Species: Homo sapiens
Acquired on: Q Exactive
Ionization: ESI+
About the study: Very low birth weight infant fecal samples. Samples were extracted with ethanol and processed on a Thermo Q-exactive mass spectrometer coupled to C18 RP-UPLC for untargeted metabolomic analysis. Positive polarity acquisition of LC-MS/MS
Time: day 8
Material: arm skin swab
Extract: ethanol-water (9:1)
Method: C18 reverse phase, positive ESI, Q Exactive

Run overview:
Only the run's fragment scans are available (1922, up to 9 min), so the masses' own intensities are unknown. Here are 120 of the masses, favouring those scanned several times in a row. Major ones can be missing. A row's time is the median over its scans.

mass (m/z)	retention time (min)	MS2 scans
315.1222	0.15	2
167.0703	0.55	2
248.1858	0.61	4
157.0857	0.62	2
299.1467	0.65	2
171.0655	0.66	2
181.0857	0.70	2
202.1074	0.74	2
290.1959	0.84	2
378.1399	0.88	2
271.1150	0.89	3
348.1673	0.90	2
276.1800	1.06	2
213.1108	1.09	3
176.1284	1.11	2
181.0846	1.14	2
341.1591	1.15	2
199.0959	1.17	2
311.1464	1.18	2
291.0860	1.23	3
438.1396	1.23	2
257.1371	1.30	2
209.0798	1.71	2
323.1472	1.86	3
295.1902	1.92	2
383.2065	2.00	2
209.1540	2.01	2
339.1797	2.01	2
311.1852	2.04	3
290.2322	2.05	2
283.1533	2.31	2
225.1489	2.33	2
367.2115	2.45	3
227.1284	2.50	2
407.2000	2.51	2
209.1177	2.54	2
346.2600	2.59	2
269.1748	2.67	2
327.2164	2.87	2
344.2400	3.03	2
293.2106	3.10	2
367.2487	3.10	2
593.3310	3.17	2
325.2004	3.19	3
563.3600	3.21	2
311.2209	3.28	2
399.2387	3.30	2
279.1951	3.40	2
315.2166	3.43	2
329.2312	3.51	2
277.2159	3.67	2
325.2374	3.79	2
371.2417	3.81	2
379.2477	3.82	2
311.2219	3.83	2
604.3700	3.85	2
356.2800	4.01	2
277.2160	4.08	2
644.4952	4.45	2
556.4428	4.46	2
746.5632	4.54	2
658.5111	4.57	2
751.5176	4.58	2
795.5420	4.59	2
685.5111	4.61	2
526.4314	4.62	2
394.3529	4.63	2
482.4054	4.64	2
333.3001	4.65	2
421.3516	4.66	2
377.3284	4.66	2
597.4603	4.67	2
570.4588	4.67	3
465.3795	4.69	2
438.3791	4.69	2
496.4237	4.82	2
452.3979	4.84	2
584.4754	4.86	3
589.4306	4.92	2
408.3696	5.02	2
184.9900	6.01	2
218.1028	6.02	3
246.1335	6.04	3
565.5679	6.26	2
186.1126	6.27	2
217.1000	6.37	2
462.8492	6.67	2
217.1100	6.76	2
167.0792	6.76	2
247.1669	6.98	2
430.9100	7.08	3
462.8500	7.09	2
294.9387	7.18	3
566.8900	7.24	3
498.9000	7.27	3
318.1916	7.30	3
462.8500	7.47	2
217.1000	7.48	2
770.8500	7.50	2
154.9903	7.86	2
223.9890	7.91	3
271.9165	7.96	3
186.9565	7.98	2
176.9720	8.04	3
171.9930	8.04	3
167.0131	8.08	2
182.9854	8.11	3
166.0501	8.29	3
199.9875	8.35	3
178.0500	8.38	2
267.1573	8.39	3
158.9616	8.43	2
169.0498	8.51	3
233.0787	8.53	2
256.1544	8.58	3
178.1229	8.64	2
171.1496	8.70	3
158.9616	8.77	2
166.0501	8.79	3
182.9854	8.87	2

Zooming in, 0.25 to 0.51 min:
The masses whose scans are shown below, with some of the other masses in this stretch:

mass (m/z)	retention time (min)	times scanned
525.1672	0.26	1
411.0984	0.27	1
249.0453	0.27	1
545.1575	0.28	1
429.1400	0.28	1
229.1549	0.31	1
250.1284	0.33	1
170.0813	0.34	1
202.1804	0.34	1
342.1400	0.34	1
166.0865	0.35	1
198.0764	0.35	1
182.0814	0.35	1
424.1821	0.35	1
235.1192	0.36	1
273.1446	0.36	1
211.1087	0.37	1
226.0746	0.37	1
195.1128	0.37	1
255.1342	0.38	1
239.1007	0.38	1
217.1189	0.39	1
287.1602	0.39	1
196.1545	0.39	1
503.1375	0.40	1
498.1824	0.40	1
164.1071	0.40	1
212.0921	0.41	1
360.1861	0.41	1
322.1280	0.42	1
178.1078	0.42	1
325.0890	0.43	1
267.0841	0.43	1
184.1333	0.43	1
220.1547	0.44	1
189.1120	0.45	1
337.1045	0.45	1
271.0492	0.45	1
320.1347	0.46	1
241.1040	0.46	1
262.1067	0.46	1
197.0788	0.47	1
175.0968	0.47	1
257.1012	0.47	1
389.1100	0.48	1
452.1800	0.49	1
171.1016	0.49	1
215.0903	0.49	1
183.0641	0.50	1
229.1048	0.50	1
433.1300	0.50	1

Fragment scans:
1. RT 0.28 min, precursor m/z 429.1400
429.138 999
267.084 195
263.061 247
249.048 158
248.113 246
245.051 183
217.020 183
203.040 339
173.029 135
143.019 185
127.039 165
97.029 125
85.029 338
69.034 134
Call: Low-mass fragments fit 85.029 C4H5O2+. No formula scored well. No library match.

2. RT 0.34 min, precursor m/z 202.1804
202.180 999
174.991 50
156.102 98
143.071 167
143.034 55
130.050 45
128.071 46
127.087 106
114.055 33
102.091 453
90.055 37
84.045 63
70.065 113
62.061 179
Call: C11H24NO2+; most likely C11H23NO2 as [M+H]+. No structure assigned. (p = 0.82).
Candidates for C11H23NO2 [M+H]+, with the chance of each: 4-Hydroxy-1-(2-hydroxyethyl)-2,2,6,6-tetramethylpiperidine, CC1(C)CC(O)CC(C)(C)N1CCO 14%; something else 86%
Assigned peaks: 62.061 C2H8NO+; 70.065 C4H8N+; 84.045 C4H6NO+; 90.055 C3H8NO2+; 102.091 C5H12NO+; 202.180 C11H24NO2+ precursor

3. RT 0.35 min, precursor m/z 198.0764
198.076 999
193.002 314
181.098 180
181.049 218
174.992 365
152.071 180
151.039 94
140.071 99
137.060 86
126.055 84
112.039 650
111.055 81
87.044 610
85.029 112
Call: Probably not a sample metabolite as such: calcium adduct ion, CaC3H16N3O4+. (p = 0.56)

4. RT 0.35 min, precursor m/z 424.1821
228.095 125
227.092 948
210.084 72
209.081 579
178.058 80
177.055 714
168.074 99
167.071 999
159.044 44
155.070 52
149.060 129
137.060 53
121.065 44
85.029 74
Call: C17H30NO11+; most likely C17H26O11 as [M+NH4]+. No structure assigned. (p = 0.99).
Candidates for C17H26O11 [M+NH4]+, with the chance of each: COc1cc(C(O)C(O)CO)cc(OC)c1OC1OC(CO)C(O)C(O)C1O 15%; COc1cc(C(O)C(CO)OC2OC(CO)C(O)C(O)C2O)cc(OC)c1O 13%; COc1cc(C(OC2OC(CO)C(O)C(O)C2O)C(O)CO)cc(OC)c1O 12%; COc1cc(C(O)C(O)COC2OC(CO)C(O)C(O)C2O)cc(OC)c1O 3%; something else 57%
Assigned peaks: 85.029 C4H5O2+; 121.065 C8H9O+; 137.060 C8H9O2+; 149.060 C9H9O2+; 155.070 C8H11O3+; 159.044 C10H7O2+; 167.071 C9H11O3+; 177.055 C10H9O3+; 209.081 C11H13O4+; 227.092 C11H15O5+

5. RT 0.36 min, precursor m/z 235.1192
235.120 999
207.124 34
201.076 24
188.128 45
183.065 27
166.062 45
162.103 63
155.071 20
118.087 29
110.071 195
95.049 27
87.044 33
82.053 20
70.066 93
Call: [M+H]+ of C11H14N4O2, probably Cyclo(his-pro), O=C1C(Cc2cnc[nH]2)N=C(O)C2CCCN12. (p = 0.77). Likely class: Carboxylic acids and derivatives.
Candidates for C11H14N4O2 [M+H]+, with the chance of each: Cyclo(his-pro), O=C1C(Cc2cnc[nH]2)N=C(O)C2CCCN12 77%; something else 23%
Assigned peaks: 70.066 C4H8N+ pyrrolinium (proline/pyrrolidine immonium); 87.044 C4H7O2+; 95.049 C6H7O+; 110.071 C5H8N3+ histidine immonium; 118.087 C5H12NO2+; 162.103 C9H12N3+; 166.062 C7H8N3O2+; 207.124 C10H15N4O+; 235.120 C11H15N4O2+ precursor

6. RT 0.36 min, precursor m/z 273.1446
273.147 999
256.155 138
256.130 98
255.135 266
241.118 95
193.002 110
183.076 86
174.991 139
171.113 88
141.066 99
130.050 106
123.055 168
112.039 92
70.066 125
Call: Tentative composition C12H21N2O5+. (p = 0.63).
Assigned peaks: 70.066 C4H8N+; 112.039 C5H6NO2+; 123.055 C6H7N2O+; 130.050 C5H8NO3+; 141.066 C6H9N2O2+; 171.113 C8H15N2O2+; 183.076 C8H11N2O3+; 241.118 C11H17N2O4+; 255.135 C12H19N2O4+; 273.147 C12H21N2O5+ precursor

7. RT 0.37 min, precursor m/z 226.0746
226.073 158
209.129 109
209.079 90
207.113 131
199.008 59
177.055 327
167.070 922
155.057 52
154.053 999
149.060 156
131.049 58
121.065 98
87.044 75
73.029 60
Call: Tentative composition C7H16NO5S+. Another ion of the same compound would help confirm this. Some main peaks are unassigned, so the spectrum may be mixed.

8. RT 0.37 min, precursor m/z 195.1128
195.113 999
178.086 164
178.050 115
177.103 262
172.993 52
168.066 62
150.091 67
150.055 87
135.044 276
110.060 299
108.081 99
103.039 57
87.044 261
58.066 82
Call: C10H15N2O2+; most likely C10H14N2O2 as [M+H]+. No structure assigned. (p = 0.85).
Assigned peaks: 58.066 C3H8N+; 87.044 C4H7O2+; 108.081 C7H10N+; 110.060 C6H8NO+; 135.044 C8H7O2+; 150.055 C8H8NO2+; 150.091 C9H12NO+; 177.103 C10H13N2O+; 178.086 C10H12NO2+; 195.113 C10H15N2O2+ precursor

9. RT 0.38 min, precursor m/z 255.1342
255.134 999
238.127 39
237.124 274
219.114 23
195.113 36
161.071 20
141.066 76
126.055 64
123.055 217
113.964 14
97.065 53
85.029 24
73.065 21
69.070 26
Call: Composition C12H19N2O4+; not identified further. (p = 0.93).
Assigned peaks: 69.070 C5H9+; 73.065 C4H9O+; 85.029 C4H5O2+; 97.065 C6H9O+; 123.055 C6H7N2O+; 126.055 C6H8NO2+; 141.066 C6H9N2O2+; 161.071 C9H9N2O+; 195.113 C10H15N2O2+; 219.114 C12H15N2O2+; 237.124 C12H17N2O3+; 255.134 C12H19N2O4+ precursor

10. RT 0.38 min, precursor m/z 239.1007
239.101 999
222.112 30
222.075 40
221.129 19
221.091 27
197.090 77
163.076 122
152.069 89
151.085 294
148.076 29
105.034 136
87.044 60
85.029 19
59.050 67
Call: Tentatively 2,5-Bis(acetylamino)pentanoic acid, CC(=O)NCCCC(NC(C)=O)C(=O)O or a related isomer (C9H16N2O4, [M+Na]+). (p = 0.69). Likely class: Carboxylic acids and derivatives.
Candidates for C9H16N2O4 [M+Na]+, with the chance of each: 2,5-Bis(acetylamino)pentanoic acid, CC(=O)NCCCC(NC(C)=O)C(=O)O 33%; something else 67%
Assigned peaks: 59.050 C3H7O+; 85.029 C4H5O2+; 87.044 C4H7O2+; 105.034 C7H5O+; 148.076 C9H10NO+; 151.085 C6H12N2NaO+; 152.069 C6H11NNaO2+; 197.090 C7H14N2NaO3+; 221.091 C9H14N2NaO3+; 222.075 C9H13NNaO4+; 239.101 C9H16N2NaO4+ precursor

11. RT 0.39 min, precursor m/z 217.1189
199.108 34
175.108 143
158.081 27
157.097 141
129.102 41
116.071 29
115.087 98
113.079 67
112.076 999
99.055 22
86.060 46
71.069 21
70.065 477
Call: Elutes with scan 10, and the two masses fit one molecule, C9H16N2O4, as [M+Na]+ there and [M+H]+ here. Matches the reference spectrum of 2,5-Bis(acetylamino)pentanoic acid. Formula C9H16N2O4, ion [M+H]+, structure CC(=O)NCCCC(NC(C)=O)C(=O)O.
Assigned peaks: 70.065 C4H8N+; 112.076 C6H10NO+; 115.087 C5H11N2O+; 116.071 C5H10NO2+; 129.102 C6H13N2O+; 157.097 C7H13N2O2+; 158.081 C7H12NO3+; 175.108 C7H15N2O3+; 199.108 C9H15N2O3+

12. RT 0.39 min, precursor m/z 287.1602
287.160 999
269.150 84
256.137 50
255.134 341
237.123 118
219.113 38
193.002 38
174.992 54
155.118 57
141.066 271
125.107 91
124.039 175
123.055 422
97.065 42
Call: C13H23N2O5+; most likely C13H22N2O5 as [M+H]+. No structure assigned. (p = 0.82).
Assigned peaks: 97.065 C6H9O+; 123.055 C6H7N2O+; 124.039 C6H6NO2+; 141.066 C6H9N2O2+; 155.118 C8H15N2O+; 219.113 C12H15N2O2+; 237.123 C12H17N2O3+; 255.134 C12H19N2O4+; 269.150 C13H21N2O4+; 287.160 C13H23N2O5+ precursor

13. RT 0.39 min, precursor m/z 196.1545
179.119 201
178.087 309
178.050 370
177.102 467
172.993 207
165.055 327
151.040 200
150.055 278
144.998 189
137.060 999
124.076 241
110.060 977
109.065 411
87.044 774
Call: Composition C8H22NO4+; not identified further. A better scan would help confirm this. Some main peaks are unassigned, so the spectrum may be mixed.

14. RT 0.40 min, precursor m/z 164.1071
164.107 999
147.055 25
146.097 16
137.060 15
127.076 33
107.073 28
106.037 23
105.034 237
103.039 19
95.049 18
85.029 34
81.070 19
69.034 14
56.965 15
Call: C10H14NO+; most likely C10H13NO as [M+H]+. No structure assigned. (p = 0.85).
Assigned peaks: 69.034 C4H5O+; 81.070 C6H9+; 95.049 C6H7O+; 105.034 C7H5O+; 107.073 C7H9N+•; 146.097 C10H12N+; 164.107 C10H14NO+ precursor

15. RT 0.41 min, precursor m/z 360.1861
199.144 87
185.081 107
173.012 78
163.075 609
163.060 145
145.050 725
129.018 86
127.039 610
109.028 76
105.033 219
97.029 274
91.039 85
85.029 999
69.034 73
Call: C13H30NO10+; most likely C13H26O10 as [M+NH4]+. No structure assigned. A better scan would help confirm this. (p = 0.73).
Assigned peaks: 69.034 C4H5O+; 85.029 C4H5O2+; 91.039 C3H7O3+; 97.029 C5H5O2+; 105.033 C7H5O+; 109.028 C6H5O2+; 127.039 C6H7O3+; 129.018 C5H5O4+; 145.050 C6H9O4+; 163.060 C6H11O5+; 163.075 C10H11O2+; 185.081 C9H13O4+

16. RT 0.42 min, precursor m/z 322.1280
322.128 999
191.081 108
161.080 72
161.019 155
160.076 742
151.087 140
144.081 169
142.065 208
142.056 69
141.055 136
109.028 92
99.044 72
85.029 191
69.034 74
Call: C16H20NO6+; most likely C16H19NO6 as [M+H]+. No structure assigned. (p = 0.85).
Assigned peaks: 69.034 C4H5O+; 85.029 C4H5O2+; 99.044 C5H7O2+; 109.028 C6H5O2+; 141.055 C7H9O3+; 142.065 C10H8N+; 144.081 C10H10N+; 160.076 C10H10NO+; 322.128 C16H20NO6+ precursor

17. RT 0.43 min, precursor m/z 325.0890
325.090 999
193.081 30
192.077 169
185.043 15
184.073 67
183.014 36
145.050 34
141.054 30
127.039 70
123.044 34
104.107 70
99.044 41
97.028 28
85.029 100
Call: Low-mass fragments fit 104.107 C5H14NO+, 85.029 C4H5O2+. No formula scored well. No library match.

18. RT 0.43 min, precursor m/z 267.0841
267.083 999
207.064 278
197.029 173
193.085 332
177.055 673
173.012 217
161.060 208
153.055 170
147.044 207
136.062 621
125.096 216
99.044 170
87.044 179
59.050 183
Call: Tentative composition C11H16NaO6+. A better scan would help confirm this. (p = 0.74).
Assigned peaks: 59.050 C3H7O+; 87.044 C4H7O2+; 99.044 C5H7O2+; 147.044 C9H7O2+; 153.055 C8H9O3+; 161.060 C10H9O2+; 177.055 C10H9O3+; 207.064 C9H12NaO4+; 267.083 C11H16NaO6+ precursor

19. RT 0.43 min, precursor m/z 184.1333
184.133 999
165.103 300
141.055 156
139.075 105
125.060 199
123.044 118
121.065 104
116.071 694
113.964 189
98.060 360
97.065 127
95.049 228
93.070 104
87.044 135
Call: C10H18NO2+; most likely C10H17NO2 as [M+H]+. No structure assigned. (p = 0.89).
Assigned peaks: 87.044 C4H7O2+; 93.070 C7H9+; 95.049 C6H7O+; 97.065 C6H9O+; 98.060 C5H8NO+; 116.071 C5H10NO2+; 121.065 C8H9O+; 125.060 C7H9O2+; 139.075 C8H11O2+; 184.133 C10H18NO2+ precursor

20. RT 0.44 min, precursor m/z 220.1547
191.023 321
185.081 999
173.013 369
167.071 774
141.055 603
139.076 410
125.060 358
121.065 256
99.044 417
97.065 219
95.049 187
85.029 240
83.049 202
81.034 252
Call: Tentative composition C10H22NO4+. A better scan would help confirm this. (p = 0.87).
Assigned peaks: 81.034 C5H5O+; 83.049 C5H7O+; 85.029 C4H5O2+; 95.049 C6H7O+; 97.065 C6H9O+; 99.044 C5H7O2+; 121.065 C8H9O+; 125.060 C7H9O2+; 139.076 C8H11O2+

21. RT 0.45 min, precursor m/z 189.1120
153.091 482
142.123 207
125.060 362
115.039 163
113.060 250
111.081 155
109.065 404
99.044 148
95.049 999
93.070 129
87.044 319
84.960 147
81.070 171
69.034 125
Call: C9H17O4+; most likely C9H16O4 as [M+H]+. No structure assigned. (p = 0.79).
Assigned peaks: 69.034 C4H5O+; 81.070 C6H9+; 87.044 C4H7O2+; 93.070 C7H9+; 95.049 C6H7O+; 99.044 C5H7O2+; 109.065 C7H9O+; 111.081 C7H11O+; 113.060 C6H9O2+; 115.039 C5H7O3+; 125.060 C7H9O2+; 153.091 C9H13O2+

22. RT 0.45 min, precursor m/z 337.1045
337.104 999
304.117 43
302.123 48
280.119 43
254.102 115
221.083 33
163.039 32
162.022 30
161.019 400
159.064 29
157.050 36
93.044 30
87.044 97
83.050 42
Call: Tentative composition C18H18NaO5+. A better scan would help confirm this.

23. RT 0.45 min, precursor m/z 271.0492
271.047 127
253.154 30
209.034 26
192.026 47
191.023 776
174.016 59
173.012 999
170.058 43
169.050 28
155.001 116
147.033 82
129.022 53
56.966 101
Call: Reads as metal adduct ion. (p = 0.67)

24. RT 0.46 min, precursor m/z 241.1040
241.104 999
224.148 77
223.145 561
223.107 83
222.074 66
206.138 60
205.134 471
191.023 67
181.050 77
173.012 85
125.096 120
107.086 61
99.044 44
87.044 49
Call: Tentative composition C10H18NaO5+. Another ion of the same compound would help confirm this.

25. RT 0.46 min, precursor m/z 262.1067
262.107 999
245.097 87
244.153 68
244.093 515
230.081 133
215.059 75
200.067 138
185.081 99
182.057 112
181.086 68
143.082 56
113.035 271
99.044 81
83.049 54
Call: Composition C14H16NO4+; not identified further. A better scan would help confirm this.

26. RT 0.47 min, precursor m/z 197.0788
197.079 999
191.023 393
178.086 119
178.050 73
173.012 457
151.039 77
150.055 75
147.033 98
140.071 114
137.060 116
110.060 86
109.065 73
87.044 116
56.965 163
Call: Tentative composition C8H14NaO4+. A better scan would help confirm this.

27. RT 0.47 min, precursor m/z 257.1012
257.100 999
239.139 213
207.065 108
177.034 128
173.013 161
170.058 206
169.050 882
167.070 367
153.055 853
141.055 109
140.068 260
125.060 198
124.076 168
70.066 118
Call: Mass differences fit C5H8O4 to 125.060. Low-mass fragments fit 70.066 C4H8N+. No formula scored well. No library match.

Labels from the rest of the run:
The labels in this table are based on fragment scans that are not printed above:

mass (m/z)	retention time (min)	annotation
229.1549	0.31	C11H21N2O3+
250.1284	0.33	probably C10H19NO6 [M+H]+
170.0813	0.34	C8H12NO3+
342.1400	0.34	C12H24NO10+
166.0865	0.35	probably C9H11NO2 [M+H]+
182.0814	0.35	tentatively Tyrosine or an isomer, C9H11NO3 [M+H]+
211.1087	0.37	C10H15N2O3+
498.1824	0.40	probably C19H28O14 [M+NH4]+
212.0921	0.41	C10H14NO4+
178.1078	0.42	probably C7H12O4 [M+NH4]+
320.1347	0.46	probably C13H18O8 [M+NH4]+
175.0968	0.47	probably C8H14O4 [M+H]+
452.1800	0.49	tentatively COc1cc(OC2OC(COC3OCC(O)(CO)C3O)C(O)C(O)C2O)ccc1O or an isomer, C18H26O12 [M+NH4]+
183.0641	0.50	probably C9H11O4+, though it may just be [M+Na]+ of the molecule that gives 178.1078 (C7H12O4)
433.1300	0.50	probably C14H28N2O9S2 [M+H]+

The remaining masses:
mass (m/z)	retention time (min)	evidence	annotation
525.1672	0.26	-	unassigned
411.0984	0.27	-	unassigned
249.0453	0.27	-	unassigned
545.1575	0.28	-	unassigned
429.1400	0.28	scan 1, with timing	probably [M+Na]+ of the molecule that gives 424.1821 (C17H26O11)
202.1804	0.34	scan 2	probably C11H23NO2 [M+H]+
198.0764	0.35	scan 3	probably a calcium adduct ion
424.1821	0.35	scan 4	probably C17H26O11 [M+NH4]+
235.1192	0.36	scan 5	likely Cyclo(his-pro), C11H14N4O2 [M+H]+
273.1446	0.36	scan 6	tentatively C12H21N2O5+
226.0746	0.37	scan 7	tentatively C7H16NO5S+ (the spectrum may be mixed)
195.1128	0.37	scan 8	probably C10H14N2O2 [M+H]+
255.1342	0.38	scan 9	C12H19N2O4+
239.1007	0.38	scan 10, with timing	probably [M+Na]+ of the molecule that gives 217.1189 (putatively 2,5-Bis(acetylamino)pentanoic acid)
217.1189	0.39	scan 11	putatively 2,5-Bis(acetylamino)pentanoic acid, C9H16N2O4 [M+H]+
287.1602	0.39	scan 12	probably C13H22N2O5 [M+H]+
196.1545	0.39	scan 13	probably C8H22NO4+ (the spectrum may be mixed)
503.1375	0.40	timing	probably [M+Na]+ of the molecule that gives 498.1824 (C19H28O14)
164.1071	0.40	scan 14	probably C10H13NO [M+H]+
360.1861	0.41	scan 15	probably C13H26O10 [M+NH4]+
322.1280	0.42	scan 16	probably C16H19NO6 [M+H]+
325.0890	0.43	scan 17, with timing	probably [M+Na]+ of the molecule that gives 320.1347 (C13H18O8)
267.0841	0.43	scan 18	tentatively C11H16NaO6+
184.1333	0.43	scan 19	probably C10H17NO2 [M+H]+
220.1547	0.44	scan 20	tentatively C10H22NO4+
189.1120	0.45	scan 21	probably C9H16O4 [M+H]+
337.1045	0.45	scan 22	tentatively C18H18NaO5+
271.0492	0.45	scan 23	probably a metal adduct ion
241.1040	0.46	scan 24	tentatively C10H18NaO5+
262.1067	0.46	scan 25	probably C14H16NO4+
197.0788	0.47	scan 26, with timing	probably [M+Na]+ of the molecule that gives 175.0968 (C8H14O4)
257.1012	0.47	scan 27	unassigned
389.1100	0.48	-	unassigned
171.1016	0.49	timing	probably [M+H-H2O]+ of the molecule that gives 189.1120 (C9H16O4)
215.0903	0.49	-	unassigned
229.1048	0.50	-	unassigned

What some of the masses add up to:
- At 0.35 min, 2 masses probably come from one molecule, C17H26O11: 424.1821 [M+NH4]+ and 429.1400 [M+Na]+.
- At 0.39 min, 2 masses probably come from one molecule, putatively 2,5-Bis(acetylamino)pentanoic acid (C9H16N2O4): 217.1189 [M+H]+ and 239.1007 [M+Na]+.
- At 0.40 min, 2 masses probably come from one molecule, C19H28O14: 498.1824 [M+NH4]+ and 503.1375 [M+Na]+.
- At 0.45 min, 2 masses probably come from one molecule, C9H16O4: 189.1120 [M+H]+ and 171.1016 [M+H-H2O]+.
- At 0.46 min, 2 masses probably come from one molecule, C13H18O8: 320.1347 [M+NH4]+ and 325.0890 [M+Na]+.
- At 0.47 min, 2 masses probably come from one molecule, C8H14O4: 175.0968 [M+H]+ and 197.0788 [M+Na]+.